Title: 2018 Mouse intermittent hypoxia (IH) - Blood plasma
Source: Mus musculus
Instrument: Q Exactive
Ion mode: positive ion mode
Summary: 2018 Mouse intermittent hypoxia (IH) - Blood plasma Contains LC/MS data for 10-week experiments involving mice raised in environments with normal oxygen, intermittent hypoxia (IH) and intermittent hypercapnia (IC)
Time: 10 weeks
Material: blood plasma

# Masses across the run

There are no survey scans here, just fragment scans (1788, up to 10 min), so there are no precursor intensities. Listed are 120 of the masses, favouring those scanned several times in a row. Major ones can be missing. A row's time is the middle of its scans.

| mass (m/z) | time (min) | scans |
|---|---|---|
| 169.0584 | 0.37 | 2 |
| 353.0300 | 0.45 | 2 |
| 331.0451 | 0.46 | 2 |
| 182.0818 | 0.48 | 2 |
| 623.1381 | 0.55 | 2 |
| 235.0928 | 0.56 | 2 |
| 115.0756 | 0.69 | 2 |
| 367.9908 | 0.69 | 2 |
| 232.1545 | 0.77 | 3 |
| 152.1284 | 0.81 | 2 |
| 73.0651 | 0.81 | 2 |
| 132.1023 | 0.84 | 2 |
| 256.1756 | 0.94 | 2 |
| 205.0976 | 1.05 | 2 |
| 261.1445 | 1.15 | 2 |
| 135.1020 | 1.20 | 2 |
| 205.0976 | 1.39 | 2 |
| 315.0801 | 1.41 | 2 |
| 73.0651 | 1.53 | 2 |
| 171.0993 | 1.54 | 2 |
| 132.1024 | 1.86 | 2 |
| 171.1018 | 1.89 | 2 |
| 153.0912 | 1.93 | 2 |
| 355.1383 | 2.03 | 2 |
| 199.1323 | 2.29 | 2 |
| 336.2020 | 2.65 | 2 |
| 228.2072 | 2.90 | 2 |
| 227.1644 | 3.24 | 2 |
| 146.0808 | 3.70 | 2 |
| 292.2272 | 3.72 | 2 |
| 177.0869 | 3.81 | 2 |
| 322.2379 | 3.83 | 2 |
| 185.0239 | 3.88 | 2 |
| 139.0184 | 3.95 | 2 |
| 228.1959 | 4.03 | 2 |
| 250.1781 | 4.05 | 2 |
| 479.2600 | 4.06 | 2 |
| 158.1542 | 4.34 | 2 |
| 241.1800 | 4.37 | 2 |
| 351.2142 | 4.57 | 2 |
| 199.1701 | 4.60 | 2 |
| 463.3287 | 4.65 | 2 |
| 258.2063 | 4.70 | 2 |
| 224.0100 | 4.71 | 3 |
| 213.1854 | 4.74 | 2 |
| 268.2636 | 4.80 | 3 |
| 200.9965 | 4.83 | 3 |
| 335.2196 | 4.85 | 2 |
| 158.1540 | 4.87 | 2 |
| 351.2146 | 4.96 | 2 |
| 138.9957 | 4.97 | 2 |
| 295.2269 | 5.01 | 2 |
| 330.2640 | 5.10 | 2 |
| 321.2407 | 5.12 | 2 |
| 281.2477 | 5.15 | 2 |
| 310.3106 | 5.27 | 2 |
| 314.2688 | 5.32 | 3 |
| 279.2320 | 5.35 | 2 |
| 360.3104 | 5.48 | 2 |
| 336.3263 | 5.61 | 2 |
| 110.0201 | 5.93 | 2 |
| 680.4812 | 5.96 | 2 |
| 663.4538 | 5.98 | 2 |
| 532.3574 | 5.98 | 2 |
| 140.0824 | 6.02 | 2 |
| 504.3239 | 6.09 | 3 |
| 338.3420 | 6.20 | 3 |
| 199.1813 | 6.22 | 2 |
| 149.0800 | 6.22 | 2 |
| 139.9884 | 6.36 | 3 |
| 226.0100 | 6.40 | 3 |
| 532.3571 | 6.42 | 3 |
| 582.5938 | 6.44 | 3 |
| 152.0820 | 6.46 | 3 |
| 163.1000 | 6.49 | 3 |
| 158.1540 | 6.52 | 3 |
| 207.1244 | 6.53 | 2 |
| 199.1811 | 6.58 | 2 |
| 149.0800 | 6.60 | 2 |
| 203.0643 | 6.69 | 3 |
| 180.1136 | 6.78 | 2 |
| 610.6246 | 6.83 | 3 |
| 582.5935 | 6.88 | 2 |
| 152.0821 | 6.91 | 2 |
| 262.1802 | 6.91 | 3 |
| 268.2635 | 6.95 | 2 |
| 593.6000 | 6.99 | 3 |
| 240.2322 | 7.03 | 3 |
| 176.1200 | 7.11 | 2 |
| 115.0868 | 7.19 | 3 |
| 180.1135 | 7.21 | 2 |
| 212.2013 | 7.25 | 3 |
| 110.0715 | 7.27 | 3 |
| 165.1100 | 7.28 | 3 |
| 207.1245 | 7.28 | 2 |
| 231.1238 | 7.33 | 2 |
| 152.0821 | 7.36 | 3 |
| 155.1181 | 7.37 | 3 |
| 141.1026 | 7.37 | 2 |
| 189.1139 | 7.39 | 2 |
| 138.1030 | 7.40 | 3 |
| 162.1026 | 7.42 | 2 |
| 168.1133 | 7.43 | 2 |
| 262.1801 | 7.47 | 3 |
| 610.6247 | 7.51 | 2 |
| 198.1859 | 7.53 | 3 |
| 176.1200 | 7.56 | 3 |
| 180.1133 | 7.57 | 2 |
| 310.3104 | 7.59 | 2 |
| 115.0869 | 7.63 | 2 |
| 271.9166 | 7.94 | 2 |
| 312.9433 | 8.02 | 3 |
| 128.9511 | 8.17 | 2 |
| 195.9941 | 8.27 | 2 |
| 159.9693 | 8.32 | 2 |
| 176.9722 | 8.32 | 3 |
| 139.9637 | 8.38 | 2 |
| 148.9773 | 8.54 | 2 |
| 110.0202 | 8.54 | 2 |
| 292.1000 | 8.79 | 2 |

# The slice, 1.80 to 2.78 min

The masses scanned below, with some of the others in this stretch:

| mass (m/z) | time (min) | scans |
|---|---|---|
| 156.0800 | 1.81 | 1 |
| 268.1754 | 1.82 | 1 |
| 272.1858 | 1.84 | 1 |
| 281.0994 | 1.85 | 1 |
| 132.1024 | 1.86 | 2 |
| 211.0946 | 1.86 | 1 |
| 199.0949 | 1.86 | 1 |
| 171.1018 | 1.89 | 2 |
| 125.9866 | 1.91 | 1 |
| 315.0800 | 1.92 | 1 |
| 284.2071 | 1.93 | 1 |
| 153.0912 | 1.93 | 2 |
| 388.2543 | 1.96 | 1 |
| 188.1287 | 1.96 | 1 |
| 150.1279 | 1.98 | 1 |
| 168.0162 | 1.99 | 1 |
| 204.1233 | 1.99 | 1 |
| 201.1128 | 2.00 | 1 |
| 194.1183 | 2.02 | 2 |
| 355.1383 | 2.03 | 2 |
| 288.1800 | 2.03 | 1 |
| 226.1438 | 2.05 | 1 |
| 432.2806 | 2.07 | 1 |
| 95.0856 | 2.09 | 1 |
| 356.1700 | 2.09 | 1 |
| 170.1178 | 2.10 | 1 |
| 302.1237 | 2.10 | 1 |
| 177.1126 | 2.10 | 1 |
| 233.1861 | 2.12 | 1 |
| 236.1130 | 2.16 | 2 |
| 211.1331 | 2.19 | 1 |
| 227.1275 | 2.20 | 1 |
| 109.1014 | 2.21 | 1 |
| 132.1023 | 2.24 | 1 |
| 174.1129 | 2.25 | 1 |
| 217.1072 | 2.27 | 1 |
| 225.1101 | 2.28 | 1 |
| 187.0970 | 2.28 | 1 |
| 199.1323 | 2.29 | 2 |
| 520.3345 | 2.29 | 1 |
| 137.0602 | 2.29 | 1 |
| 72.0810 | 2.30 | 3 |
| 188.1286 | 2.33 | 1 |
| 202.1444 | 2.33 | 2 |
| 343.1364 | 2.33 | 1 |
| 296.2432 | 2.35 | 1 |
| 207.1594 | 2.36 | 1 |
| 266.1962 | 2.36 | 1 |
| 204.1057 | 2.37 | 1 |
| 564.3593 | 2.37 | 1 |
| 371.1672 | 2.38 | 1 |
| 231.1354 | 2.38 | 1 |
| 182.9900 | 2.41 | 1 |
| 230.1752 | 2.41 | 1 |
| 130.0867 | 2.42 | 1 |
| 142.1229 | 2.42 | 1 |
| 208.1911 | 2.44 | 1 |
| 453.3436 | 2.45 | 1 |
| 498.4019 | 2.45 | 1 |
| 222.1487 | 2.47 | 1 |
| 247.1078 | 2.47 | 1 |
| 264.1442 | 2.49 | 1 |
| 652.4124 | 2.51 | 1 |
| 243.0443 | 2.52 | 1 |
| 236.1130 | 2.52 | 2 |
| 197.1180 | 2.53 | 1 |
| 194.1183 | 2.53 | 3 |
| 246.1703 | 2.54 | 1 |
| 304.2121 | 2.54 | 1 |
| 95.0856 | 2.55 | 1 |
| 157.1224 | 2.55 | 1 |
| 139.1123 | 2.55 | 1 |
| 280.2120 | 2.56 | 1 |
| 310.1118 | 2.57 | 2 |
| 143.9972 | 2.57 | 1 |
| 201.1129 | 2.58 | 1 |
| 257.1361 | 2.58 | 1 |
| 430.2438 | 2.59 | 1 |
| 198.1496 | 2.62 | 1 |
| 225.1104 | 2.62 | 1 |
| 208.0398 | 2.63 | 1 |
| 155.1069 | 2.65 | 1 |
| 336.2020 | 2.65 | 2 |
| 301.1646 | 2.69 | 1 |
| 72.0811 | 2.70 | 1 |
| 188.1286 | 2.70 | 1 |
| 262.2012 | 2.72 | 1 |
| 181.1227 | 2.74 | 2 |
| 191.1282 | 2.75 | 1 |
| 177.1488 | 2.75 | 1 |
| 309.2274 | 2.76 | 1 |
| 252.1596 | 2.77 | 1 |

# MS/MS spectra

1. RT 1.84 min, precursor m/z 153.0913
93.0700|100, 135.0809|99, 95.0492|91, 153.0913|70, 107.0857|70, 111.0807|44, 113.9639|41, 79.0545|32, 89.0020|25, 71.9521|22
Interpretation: Ion formula C9H13O2+; adduct and structure open. Confidence 1.00.
Peak assignments: 79.0545 C6H7+ (C3H6O2 lost); 93.0700 C7H9+ (C2H4O2 lost); 95.0492 C6H7O+ (C3H6O lost); 107.0857 C8H11+ (CH2O2 lost); 111.0807 C7H11O+ (C2H2O lost); 135.0809 C9H11O+ (H2O lost); 153.0913 C9H13O2+ (precursor)

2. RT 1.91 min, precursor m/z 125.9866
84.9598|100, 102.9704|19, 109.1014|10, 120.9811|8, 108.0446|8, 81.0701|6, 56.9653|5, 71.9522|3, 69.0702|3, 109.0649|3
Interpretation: Likely calcium adduct ion: CaC3H4NO2+. Confidence 0.65.

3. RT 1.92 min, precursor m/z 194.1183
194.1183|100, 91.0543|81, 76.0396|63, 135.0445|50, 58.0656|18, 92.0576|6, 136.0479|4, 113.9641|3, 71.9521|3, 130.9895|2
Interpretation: Ion formula C11H16NO2+; adduct and structure open. Confidence 1.00.
Peak assignments: 58.0656 C3H8N+; 76.0396 C2H6NO2+; 91.0543 C7H7+; 135.0445 C8H7O2+ (C3H9N lost); 194.1183 C11H16NO2+ (precursor)

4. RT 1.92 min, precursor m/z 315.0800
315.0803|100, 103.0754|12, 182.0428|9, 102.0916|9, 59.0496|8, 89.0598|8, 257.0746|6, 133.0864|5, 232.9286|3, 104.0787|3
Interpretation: EDTA, O=C(O)CN(CCN(CC(=O)O)CC(=O)O)CC(=O)O or a close isomer (C10H16N2O8, [M+Na]+). Confidence 0.98.
Chance of each structure for C10H16N2O8 [M+Na]+: EDTA, O=C(O)CN(CCN(CC(=O)O)CC(=O)O)CC(=O)O: 0.11; something else: 0.89
Peak assignments: 59.0496 C3H7O+; 89.0598 C4H9O2+; 102.0916 C5H12NO+; 103.0754 C5H11O2+; 133.0864 C6H13O3+; 182.0428 C6H9NNaO4+; 257.0746 C8H14N2NaO6+ (C2H2O2 lost); 315.0803 C10H16N2NaO8+ (precursor)

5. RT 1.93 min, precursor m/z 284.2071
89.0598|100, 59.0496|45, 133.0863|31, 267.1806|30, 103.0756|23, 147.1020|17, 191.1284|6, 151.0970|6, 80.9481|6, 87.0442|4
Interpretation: Ion C12H30NO6+, likely [M+NH4]+ of C12H26O6; structure open. Confidence 0.99.
Chance of each structure for C12H26O6 [M+NH4]+: CC(CO)OCC(C)OCCOCCOCCO (in silico): 0.05; CC(O)COC(C)COCCOCCOCCO (in silico): 0.05; COCCOCCOCCOCCOC(C)CO: 0.03; something else: 0.87
Peak assignments: 59.0496 C3H7O+; 87.0442 C4H7O2+; 89.0598 C4H9O2+; 103.0756 C5H11O2+; 133.0863 C6H13O3+; 147.1020 C7H15O3+; 151.0970 C6H15O4+; 191.1284 C9H19O4+; 267.1806 C12H27O6+ (NH3 lost)

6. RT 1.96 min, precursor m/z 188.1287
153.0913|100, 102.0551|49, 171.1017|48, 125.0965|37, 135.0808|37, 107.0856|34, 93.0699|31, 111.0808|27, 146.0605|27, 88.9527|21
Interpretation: Ion formula C9H18NO3+; adduct and structure open. Confidence 1.00.
Peak assignments: 93.0699 C7H9+; 107.0856 C8H11+; 111.0808 C7H11O+ (C2H7NO2 lost); 125.0965 C8H13O+ (CH5NO2 lost); 135.0808 C9H11O+ (2 H2O + NH3 lost); 153.0913 C9H13O2+ (H2O + NH3 lost); 171.1017 C9H15O3+ (NH3 lost)

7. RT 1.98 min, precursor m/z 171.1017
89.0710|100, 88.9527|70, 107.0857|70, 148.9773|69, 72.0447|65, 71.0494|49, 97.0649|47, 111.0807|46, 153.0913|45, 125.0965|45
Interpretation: Ion C9H15O3+, likely [M+H]+ of C9H14O3; structure open. Confidence 0.85.
Peak assignments: 71.0494 C4H7O+; 97.0649 C6H9O+ (C3H6O2 lost); 107.0857 C8H11+ (CH2O2 + H2O lost); 111.0807 C7H11O+ (C2H4O2 lost); 125.0965 C8H13O+ (CH2O2 lost); 153.0913 C9H13O2+ (H2O lost)

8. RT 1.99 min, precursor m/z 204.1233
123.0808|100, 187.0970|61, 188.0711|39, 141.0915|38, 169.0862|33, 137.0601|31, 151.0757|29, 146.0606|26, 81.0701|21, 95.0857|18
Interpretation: Ion formula C9H18NO4+; adduct and structure open. Confidence 0.99.
Peak assignments: 81.0701 C6H9+; 95.0857 C7H11+; 123.0808 C8H11O+; 137.0601 C8H9O2+; 141.0915 C8H13O2+ (CH5NO2 lost); 151.0757 C9H11O2+ (2 H2O + NH3 lost); 169.0862 C9H13O3+ (H2O + NH3 lost); 187.0970 C9H15O4+ (NH3 lost)

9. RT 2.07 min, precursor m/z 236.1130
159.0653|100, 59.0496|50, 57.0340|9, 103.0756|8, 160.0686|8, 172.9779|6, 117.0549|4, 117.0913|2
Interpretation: Ion C9H18NO6+, likely [M+NH4]+ of C9H14O6; structure open. Confidence 0.97.
Chance of each structure for C9H14O6 [M+NH4]+: 1,1-diacetyloxypropan-2-yl acetate, CC(=O)OC(C)C(OC(C)=O)OC(C)=O: 0.24; triacetin, CC(=O)OCC(COC(C)=O)OC(C)=O: 0.21; 3,3-diacetyloxypropyl acetate, CC(=O)OCCC(OC(C)=O)OC(C)=O: 0.05; something else: 0.50
Peak assignments: 57.0340 C3H5O+; 59.0496 C3H7O+; 103.0756 C5H11O2+; 117.0549 C5H9O3+; 159.0653 C7H11O4+ (C2H7NO2 lost)

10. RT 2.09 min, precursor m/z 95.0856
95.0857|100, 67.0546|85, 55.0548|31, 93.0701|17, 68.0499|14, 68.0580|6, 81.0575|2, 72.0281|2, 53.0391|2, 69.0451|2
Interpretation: Ion formula C7H11+; adduct and structure open. May be an in-source fragment. Confidence 1.00.
Peak assignments: 55.0548 C4H7+ (C3H4 lost); 67.0546 C5H7+ (C2H4 lost); 95.0857 C7H11+ (precursor)

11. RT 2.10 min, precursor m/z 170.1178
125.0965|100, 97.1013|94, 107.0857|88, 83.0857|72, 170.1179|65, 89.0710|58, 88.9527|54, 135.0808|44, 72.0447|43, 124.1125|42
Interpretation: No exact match. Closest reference: Azelaic acid, O=C(O)CCCCCCCC(=O)O ([M+H-H2O]+ 171.1016), shifted by -0.9840 (+HN -O). Ion formula C9H16NO2+. Suggests O replaced by NH (such as acid to amide). The scaffold is a hypothesis.
Peak assignments: 72.0447 C3H6NO+ (C6H10O lost); 83.0857 C6H11+ (C3H5NO2 lost); 97.1013 C7H13+ (C2H3NO2 lost); 107.0857 C8H11+ (CH5NO2 lost); 124.1125 C8H14N+ (CH2O2 lost); 125.0965 C8H13O+ (CH3NO lost); 135.0808 C9H11O+ (H2O + NH3 lost); 170.1179 C9H16NO2+ (precursor)

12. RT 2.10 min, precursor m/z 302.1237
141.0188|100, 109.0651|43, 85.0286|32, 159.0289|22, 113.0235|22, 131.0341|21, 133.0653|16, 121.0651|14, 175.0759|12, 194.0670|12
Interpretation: [M+NH4]+, C13H16O7, Cc1ccc(OC2OC(C(=O)O)C(O)C(O)C2O)cc1, P-cresol glucuronide [level 2] A positional isomer or stereoisomer could give the same spectrum. (Organooxygen compounds).
Peak assignments: 85.0286 C4H5O2+; 109.0651 C7H9O+; 113.0235 C5H5O3+; 121.0651 C8H9O+; 131.0341 C5H7O4+; 133.0653 C9H9O+; 141.0188 C6H5O4+; 159.0289 C6H7O5+; 175.0759 C11H11O2+; 194.0670 C6H12NO6+

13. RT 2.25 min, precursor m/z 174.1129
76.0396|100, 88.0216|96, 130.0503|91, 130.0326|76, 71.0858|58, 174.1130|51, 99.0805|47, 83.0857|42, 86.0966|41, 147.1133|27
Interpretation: Neutral losses: C2H5NO2 to 99.0805. Fragments with one fitting formula: 130.0503 C5H8NO3+, 99.0805 C6H11O+, 86.0966 C5H12N+, 83.0857 C6H11+, 76.0396 C2H6NO2+, 71.0858 C5H11+. Commonly read as 86.0966 (leucine or isoleucine immonium), though other structures fit. No formula scored well. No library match.

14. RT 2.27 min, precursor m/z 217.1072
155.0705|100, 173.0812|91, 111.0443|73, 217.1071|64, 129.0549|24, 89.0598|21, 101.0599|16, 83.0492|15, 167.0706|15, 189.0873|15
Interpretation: Ion formula C10H17O5+; adduct and structure open. Confidence 0.99.
Peak assignments: 83.0492 C5H7O+; 89.0598 C4H9O2+; 101.0599 C5H9O2+; 111.0443 C6H7O2+; 129.0549 C6H9O3+ (C4H8O2 lost); 155.0705 C8H11O3+ (C2H6O2 lost); 167.0706 C9H11O3+; 173.0812 C8H13O4+ (C2H4O lost); 217.1071 C10H17O5+ (precursor)

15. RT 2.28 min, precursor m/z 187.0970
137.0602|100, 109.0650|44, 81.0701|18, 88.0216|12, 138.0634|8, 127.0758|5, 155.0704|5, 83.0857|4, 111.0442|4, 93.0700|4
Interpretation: Ion C9H15O4+, likely [M+H]+ of C9H14O4; structure open. Confidence 0.94.
Peak assignments: 81.0701 C6H9+; 83.0857 C6H11+; 109.0650 C7H9O+ (C2H6O3 lost); 111.0442 C6H7O2+ (C3H8O2 lost); 127.0758 C7H11O2+ (C2H4O2 lost); 137.0602 C8H9O2+; 155.0704 C8H11O3+ (CH4O lost)

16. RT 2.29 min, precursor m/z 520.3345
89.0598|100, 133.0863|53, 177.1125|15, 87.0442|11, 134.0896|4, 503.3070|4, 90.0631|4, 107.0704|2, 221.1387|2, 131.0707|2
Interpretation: Putatively undecaethylene glycol (C22H46O12, [M+NH4]+): C(COCCOCCOCCOCCOCCO)OCCOCCOCCOCCOCCO.
Peak assignments: 87.0442 C4H7O2+; 89.0598 C4H9O2+ (piece *CCOCCO); 131.0707 C6H11O3+; 133.0863 C6H13O3+ (piece *CCOCCOCCO); 177.1125 C8H17O4+ (piece *CCOCCOCCOCCO); 221.1387 C10H21O5+ (piece *CCOCCOCCOCCOCCO); 503.3070 C22H47O12+ (NH3 lost)

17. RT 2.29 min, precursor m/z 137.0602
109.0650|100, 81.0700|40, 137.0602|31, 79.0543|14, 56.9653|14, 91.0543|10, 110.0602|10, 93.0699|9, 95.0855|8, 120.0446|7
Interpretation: Ion formula C8H9O2+; adduct and structure open. Confidence 1.00.
Peak assignments: 79.0543 C6H7+ (C2H2O2 lost); 81.0700 C6H9+ (C2O2 lost); 91.0543 C7H7+ (CH2O2 lost); 93.0699 C7H9+ (CO2 lost); 109.0650 C7H9O+ (CO lost); 137.0602 C8H9O2+ (precursor)

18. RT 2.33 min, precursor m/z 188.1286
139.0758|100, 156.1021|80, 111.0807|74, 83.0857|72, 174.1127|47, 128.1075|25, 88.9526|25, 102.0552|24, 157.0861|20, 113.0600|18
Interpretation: Best ion formula, uncertain: C9H18NO3+. Confidence 0.78.
Chance of each structure for C9H17NO3 [M+H]+: methyl 8-amino-8-oxooctanoate, COC(=O)CCCCCCC(N)=O: 0.13; something else: 0.87
Peak assignments: 83.0857 C6H11+; 102.0552 C4H8NO2+ (C5H10O lost); 111.0807 C7H11O+ (C2H7NO2 lost); 113.0600 C6H9O2+ (C3H9NO lost); 128.1075 C7H14NO+ (C2H4O2 lost); 139.0758 C8H11O2+; 156.1021 C8H14NO2+ (CH4O lost); 157.0861 C8H13O3+ (CH5N lost); 174.1127 C8H16NO3+ (CH2 lost)

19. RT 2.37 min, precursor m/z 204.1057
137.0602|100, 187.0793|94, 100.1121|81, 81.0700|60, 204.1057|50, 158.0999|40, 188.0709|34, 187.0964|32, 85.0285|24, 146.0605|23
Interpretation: Ion C9H18NO2S+, likely [M+H]+ of C9H17NO2S; structure open. Confidence 0.98. Class: Carboxylic acids and derivatives.
Chance of each structure for C9H17NO2S [M+H]+: 2-pentyl-1,3-thiazolidine-4-carboxylic acid, CCCCCC1NC(C(=O)O)CS1: 0.26; 2-pentan-2-yl-1,3-thiazolidine-4-carboxylic acid, CCCC(C)C1NC(C(=O)O)CS1: 0.14; something else: 0.60
Peak assignments: 81.0700 C6H9+; 85.0285 C4H5O2+; 100.1121 C6H14N+; 158.0999 C8H16NS+ (CH2O2 lost); 187.0793 C9H15O2S+ (NH3 lost); 204.1057 C9H18NO2S+ (precursor)

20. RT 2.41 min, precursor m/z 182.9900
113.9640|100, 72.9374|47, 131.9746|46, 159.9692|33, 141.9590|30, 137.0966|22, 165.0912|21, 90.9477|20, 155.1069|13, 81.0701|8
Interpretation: Reads as inorganic or metal-containing ion. Confidence 0.80.

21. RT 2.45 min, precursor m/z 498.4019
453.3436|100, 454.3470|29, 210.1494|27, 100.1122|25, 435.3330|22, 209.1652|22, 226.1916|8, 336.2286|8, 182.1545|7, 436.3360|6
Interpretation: Best ion formula, uncertain: C25H56NO8+. This spectrum alone may not be enough to confirm it. Confidence 0.54.
Peak assignments: 182.1545 C11H20NO+; 210.1494 C12H20NO2+; 435.3330 C23H47O7+; 453.3436 C23H49O8+ (C2H7N lost)

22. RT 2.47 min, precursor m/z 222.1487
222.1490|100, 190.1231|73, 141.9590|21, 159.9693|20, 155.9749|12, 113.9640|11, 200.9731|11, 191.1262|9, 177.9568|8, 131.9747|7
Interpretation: Best ion formula, uncertain: C13H20NO2+. This spectrum alone may not be enough to confirm it.

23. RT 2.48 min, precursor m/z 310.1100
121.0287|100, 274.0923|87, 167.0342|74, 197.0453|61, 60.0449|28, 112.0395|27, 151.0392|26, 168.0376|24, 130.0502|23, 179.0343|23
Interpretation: Fragments with one fitting formula: 130.0502 C5H8NO3+, 112.0395 C5H6NO2+, 60.0449 C2H6NO+. No formula scored well. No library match.

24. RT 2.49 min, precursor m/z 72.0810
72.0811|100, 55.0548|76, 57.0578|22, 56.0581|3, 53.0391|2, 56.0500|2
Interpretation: Best ion formula, uncertain: C4H10N+. Confidence 0.87.
Peak assignments: 55.0548 C4H7+ (NH3 lost); 72.0811 C4H10N+ (precursor)

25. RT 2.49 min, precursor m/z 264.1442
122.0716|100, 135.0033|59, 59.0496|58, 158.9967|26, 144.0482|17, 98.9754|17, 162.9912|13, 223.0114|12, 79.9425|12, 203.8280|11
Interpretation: Fragments with one fitting formula: 122.0716 C6H8N3+, 59.0496 C3H7O+. No formula scored well. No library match.

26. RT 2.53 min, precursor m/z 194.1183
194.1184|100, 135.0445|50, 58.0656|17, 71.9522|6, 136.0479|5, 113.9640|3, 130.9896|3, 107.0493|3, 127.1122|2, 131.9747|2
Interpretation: Ion C11H16NO2+, likely [M]+ of C11H16NO2; structure open. Confidence 0.77.
Chance of each structure for C11H16NO2 [M]+: (4-carboxyphenyl)methyl-trimethylazanium, C[N+](C)(C)Cc1ccc(C(=O)O)cc1: 0.48; (3-carboxyphenyl)methyl-trimethylazanium, C[N+](C)(C)Cc1cccc(C(=O)O)c1: 0.03; something else: 0.49
Peak assignments: 58.0656 C3H8N+; 107.0493 C7H7O+ (C4H9NO lost); 127.1122 C8H15O+ (C3HNO lost); 135.0445 C8H7O2+ (C3H9N lost); 194.1184 C11H16NO2+ (precursor)

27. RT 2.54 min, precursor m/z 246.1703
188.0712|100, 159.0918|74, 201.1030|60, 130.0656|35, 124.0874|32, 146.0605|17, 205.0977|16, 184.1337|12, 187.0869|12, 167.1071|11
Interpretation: Best ion formula, uncertain: C12H24NO4+. Much of the strong signal is not assigned to this ion.

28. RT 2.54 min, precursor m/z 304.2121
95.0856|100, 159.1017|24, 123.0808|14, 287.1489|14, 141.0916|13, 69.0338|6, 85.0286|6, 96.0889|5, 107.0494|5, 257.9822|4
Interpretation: Best ion formula, uncertain: C15H30NO5+. Confidence 0.51.
Peak assignments: 69.0338 C4H5O+; 85.0286 C4H5O2+; 95.0856 C7H11+; 107.0494 C7H7O+; 123.0808 C8H11O+; 141.0916 C8H13O2+; 159.1017 C8H15O3+

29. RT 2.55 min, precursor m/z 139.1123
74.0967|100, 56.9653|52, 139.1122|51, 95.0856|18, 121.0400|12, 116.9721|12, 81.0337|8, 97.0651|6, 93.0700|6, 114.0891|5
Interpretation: Best ion formula, uncertain: C9H15O+. Much of the strong signal is not assigned to this ion.

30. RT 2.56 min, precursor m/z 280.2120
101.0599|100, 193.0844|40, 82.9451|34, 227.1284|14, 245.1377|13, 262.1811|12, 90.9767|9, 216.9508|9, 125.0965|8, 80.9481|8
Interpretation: Best ion formula, uncertain: C13H30NO5+.

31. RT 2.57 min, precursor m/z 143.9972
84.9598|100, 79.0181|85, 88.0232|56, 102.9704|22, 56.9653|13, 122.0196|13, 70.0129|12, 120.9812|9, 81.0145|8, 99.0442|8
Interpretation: Fragments with one fitting formula: 79.0181 C5H3O+. No formula scored well. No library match.

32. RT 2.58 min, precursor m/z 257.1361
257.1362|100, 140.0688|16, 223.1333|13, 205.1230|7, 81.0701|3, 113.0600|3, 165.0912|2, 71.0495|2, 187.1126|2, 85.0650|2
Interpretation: Best ion formula, uncertain: C11H22NaO5+. Another ion of the same compound would help confirm this.

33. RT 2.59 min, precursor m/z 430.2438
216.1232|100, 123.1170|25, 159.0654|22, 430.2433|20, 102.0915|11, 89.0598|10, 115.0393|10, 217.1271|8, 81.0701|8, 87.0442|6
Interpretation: [M+H]+ of C21H35NO8, probably COC(=O)CCC(=O)OCCN1C(C)(C)CC(OC(=O)CCC(=O)OC)CC1(C)C. Confidence 0.77. Class: Carboxylic acids and derivatives.
Chance of each structure for C21H35NO8 [M+H]+: COC(=O)CCC(=O)OCCN1C(C)(C)CC(OC(=O)CCC(=O)OC)CC1(C)C: 0.77; something else: 0.23
Peak assignments: 81.0701 C6H9+; 87.0442 C4H7O2+ (piece *CCC(=O)OC); 89.0598 C4H9O2+ (piece *CCC(=O)OC); 102.0915 C5H12NO+; 115.0393 C5H7O3+ (piece *C(=O)CCC(=O)OC); 123.1170 C9H15+; 159.0654 C7H11O4+ (piece *CCOC(=O)CCC(=O)OC); 216.1232 C10H18NO4+; 430.2433 C21H36NO8+ (precursor)

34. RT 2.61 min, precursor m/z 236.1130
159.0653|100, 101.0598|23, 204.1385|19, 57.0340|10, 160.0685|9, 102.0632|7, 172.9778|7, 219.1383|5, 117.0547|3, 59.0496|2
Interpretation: [M+NH4]+ of C9H14O6, probably triacetin, CC(=O)OCC(COC(C)=O)OC(C)=O. Confidence 0.70.
Chance of each structure for C9H14O6 [M+NH4]+: triacetin, CC(=O)OCC(COC(C)=O)OC(C)=O: 0.70; 1,1-diacetyloxypropan-2-yl acetate, CC(=O)OC(C)C(OC(C)=O)OC(C)=O: 0.10; (5-acetyloxy-1,4-dioxan-2-yl)methyl acetate, CC(=O)OCC1COC(OC(C)=O)CO1: 0.05; something else: 0.15
Peak assignments: 57.0340 C3H5O+; 101.0598 C5H9O2+; 159.0653 C7H11O4+ (C2H7NO2 lost)

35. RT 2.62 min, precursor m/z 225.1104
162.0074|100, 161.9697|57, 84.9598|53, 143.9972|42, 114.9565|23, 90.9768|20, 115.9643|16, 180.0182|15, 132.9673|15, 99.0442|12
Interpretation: Best ion formula, uncertain: C10H18NaO4+. Another ion of the same compound would help confirm this. Much of the strong signal is not assigned to this ion.

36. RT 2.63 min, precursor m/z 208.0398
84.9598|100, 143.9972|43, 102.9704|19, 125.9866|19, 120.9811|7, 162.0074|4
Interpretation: Likely calcium adduct ion: CaC7H10N3O2+. Confidence 0.80.

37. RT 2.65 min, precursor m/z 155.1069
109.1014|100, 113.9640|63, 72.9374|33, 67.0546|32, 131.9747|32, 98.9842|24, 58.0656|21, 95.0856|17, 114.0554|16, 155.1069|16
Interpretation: Ion C9H15O2+, likely [M+H]+ of C9H14O2; structure open. Much of the strong signal is not assigned to this ion.

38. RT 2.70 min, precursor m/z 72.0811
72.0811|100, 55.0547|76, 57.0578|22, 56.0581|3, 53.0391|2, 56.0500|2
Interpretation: Ion formula C4H10N+; adduct and structure open. Confidence 1.00.
Peak assignments: 55.0547 C4H7+ (NH3 lost); 72.0811 C4H10N+ (precursor)

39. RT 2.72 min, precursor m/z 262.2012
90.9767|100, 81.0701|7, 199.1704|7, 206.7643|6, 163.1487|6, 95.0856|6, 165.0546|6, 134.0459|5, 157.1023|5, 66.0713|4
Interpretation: No formula scored well. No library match.

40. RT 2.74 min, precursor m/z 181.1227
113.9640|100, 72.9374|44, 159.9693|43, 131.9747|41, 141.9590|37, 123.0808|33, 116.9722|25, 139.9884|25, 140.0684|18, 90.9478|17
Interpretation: Best ion formula, uncertain: C11H17O2+. Another ion of the same compound would help confirm this. Much of the strong signal is not assigned to this ion.

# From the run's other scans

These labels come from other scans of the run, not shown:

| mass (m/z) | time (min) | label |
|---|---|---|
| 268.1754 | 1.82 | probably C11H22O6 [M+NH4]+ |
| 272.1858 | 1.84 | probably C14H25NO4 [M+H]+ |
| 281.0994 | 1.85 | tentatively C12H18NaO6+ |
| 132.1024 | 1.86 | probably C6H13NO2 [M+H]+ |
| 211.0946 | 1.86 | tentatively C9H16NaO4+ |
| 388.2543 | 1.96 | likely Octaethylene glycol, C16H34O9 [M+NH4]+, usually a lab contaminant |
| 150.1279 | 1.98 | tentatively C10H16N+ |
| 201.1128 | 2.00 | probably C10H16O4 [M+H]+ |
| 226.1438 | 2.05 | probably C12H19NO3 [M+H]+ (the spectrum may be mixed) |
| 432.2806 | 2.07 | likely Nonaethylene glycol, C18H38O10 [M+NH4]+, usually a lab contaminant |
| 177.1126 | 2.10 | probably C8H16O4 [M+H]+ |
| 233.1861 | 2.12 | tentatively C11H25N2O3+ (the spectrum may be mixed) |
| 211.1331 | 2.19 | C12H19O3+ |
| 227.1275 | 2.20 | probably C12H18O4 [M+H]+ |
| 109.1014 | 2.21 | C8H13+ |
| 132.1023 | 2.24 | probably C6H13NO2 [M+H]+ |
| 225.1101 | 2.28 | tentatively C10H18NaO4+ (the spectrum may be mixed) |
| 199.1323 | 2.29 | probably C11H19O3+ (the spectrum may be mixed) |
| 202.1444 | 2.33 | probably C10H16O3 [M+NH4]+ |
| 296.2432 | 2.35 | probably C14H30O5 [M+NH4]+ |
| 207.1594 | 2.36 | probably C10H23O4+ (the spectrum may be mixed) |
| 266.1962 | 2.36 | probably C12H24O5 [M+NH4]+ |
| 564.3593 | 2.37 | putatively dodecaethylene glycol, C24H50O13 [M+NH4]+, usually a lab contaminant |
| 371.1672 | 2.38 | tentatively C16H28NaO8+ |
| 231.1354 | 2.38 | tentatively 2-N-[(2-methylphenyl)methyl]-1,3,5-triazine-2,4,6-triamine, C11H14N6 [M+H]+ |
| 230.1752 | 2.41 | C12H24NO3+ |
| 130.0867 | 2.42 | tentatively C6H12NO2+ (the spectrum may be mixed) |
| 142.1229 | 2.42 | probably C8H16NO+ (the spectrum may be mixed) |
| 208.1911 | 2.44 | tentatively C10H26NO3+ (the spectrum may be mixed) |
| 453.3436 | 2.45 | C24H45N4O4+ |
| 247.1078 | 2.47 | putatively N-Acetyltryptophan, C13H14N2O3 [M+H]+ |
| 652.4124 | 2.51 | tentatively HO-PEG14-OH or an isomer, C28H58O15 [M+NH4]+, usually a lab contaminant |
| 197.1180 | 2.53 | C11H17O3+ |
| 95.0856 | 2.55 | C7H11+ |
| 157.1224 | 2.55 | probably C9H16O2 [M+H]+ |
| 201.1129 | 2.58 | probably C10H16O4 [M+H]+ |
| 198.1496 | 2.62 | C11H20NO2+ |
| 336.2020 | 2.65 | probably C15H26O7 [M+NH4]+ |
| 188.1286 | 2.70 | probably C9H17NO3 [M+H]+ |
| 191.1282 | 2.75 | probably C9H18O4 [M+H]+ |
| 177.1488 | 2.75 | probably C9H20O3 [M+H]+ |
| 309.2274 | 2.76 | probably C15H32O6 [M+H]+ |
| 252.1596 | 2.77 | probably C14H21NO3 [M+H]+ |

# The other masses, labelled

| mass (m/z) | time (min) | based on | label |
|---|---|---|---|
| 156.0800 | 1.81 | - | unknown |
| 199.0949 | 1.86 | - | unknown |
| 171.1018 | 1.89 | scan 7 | probably C9H14O3 [M+H]+ |
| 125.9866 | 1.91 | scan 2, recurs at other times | probably a calcium adduct ion (perhaps background, or a peak's tail) |
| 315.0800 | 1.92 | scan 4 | EDTA or an isomer, C10H16N2O8 [M+Na]+, usually a lab contaminant |
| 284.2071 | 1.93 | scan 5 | probably C12H26O6 [M+NH4]+ |
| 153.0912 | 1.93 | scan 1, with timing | probably [M+H-H2O]+ of the molecule that gives 171.1018 (C9H14O3) |
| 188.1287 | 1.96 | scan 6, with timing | probably [M+NH4]+ of the molecule that gives 171.1018 (C9H14O3) |
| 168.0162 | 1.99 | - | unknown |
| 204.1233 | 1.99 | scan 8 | C9H18NO4+ |
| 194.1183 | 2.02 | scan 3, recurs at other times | C11H16NO2+ (perhaps background, or a peak's tail) |
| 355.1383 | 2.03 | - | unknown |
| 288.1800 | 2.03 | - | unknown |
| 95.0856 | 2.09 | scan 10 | C7H11+ |
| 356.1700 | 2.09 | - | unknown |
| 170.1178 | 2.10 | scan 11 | C9H16NO2+ |
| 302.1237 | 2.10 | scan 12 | putatively P-cresol glucuronide or an isomer, C13H16O7 [M+NH4]+ |
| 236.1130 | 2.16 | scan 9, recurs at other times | probably C9H14O6 [M+NH4]+ (perhaps background, or a peak's tail) |
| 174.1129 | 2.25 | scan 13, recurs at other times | unknown (perhaps background, or a peak's tail) |
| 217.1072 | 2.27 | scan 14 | C10H17O5+ |
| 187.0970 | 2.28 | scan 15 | probably C9H14O4 [M+H]+ |
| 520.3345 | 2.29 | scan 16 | putatively undecaethylene glycol, C22H46O12 [M+NH4]+, usually a lab contaminant |
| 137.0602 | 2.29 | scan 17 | C8H9O2+ |
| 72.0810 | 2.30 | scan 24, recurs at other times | tentatively C4H10N+ (perhaps background, or a peak's tail) |
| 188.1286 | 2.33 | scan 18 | tentatively C9H18NO3+ |
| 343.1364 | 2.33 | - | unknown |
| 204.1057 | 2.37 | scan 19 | probably C9H17NO2S [M+H]+ |
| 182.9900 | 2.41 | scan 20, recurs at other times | probably an inorganic or metal-containing ion (perhaps background, or a peak's tail) |
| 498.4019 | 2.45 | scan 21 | tentatively C25H56NO8+ |
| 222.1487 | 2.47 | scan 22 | tentatively C13H20NO2+ |
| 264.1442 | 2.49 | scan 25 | unknown |
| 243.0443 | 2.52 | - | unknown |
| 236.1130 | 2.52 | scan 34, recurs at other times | likely triacetin, C9H14O6 [M+NH4]+ (perhaps background, or a peak's tail) |
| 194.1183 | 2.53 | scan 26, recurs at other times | probably C11H16NO2 [M]+ (perhaps background, or a peak's tail) |
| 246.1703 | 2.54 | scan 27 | tentatively C12H24NO4+ (the spectrum may be mixed) |
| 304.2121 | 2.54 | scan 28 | tentatively C15H30NO5+ |
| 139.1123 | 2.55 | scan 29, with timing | probably [M+H-H2O]+ of the molecule that gives 157.1224 (C9H16O2) |
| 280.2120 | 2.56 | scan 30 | tentatively C13H30NO5+ |
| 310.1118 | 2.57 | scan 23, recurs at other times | unknown (perhaps background, or a peak's tail) |
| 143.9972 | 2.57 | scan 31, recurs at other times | unknown (perhaps background, or a peak's tail) |
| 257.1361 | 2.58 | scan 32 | tentatively C11H22NaO5+ |
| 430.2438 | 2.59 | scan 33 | likely COC(=O)CCC(=O)OCCN1C(C)(C)CC(OC(=O)CCC(=O)OC)CC1(C)C, C21H35NO8 [M+H]+, usually a lab contaminant |
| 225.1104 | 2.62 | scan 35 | tentatively C10H18NaO4+ (the spectrum may be mixed) |
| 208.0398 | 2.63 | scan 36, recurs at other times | probably a calcium adduct ion (perhaps background, or a peak's tail) |
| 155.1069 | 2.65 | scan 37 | probably C9H14O2 [M+H]+ (the spectrum may be mixed) |
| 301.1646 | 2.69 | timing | probably [M+H-H2O]+ of the molecule that gives 336.2020 (C15H26O7) |
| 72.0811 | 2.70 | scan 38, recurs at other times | C4H10N+ (perhaps background, or a peak's tail) |
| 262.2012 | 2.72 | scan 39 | unknown |
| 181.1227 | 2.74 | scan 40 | tentatively C11H17O2+ (the spectrum may be mixed) |

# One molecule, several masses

- At 1.89 min, 3 masses probably come from one molecule, C9H14O3: 171.1018 [M+H]+, 188.1287 [M+NH4]+ and 153.0912 [M+H-H2O]+.
- At 2.55 min, 2 masses probably come from one molecule, C9H16O2: 157.1224 [M+H]+ and 139.1123 [M+H-H2O]+.
- At 2.65 min, 2 masses probably come from one molecule, C15H26O7: 336.2020 [M+NH4]+ and 301.1646 [M+H-H2O]+.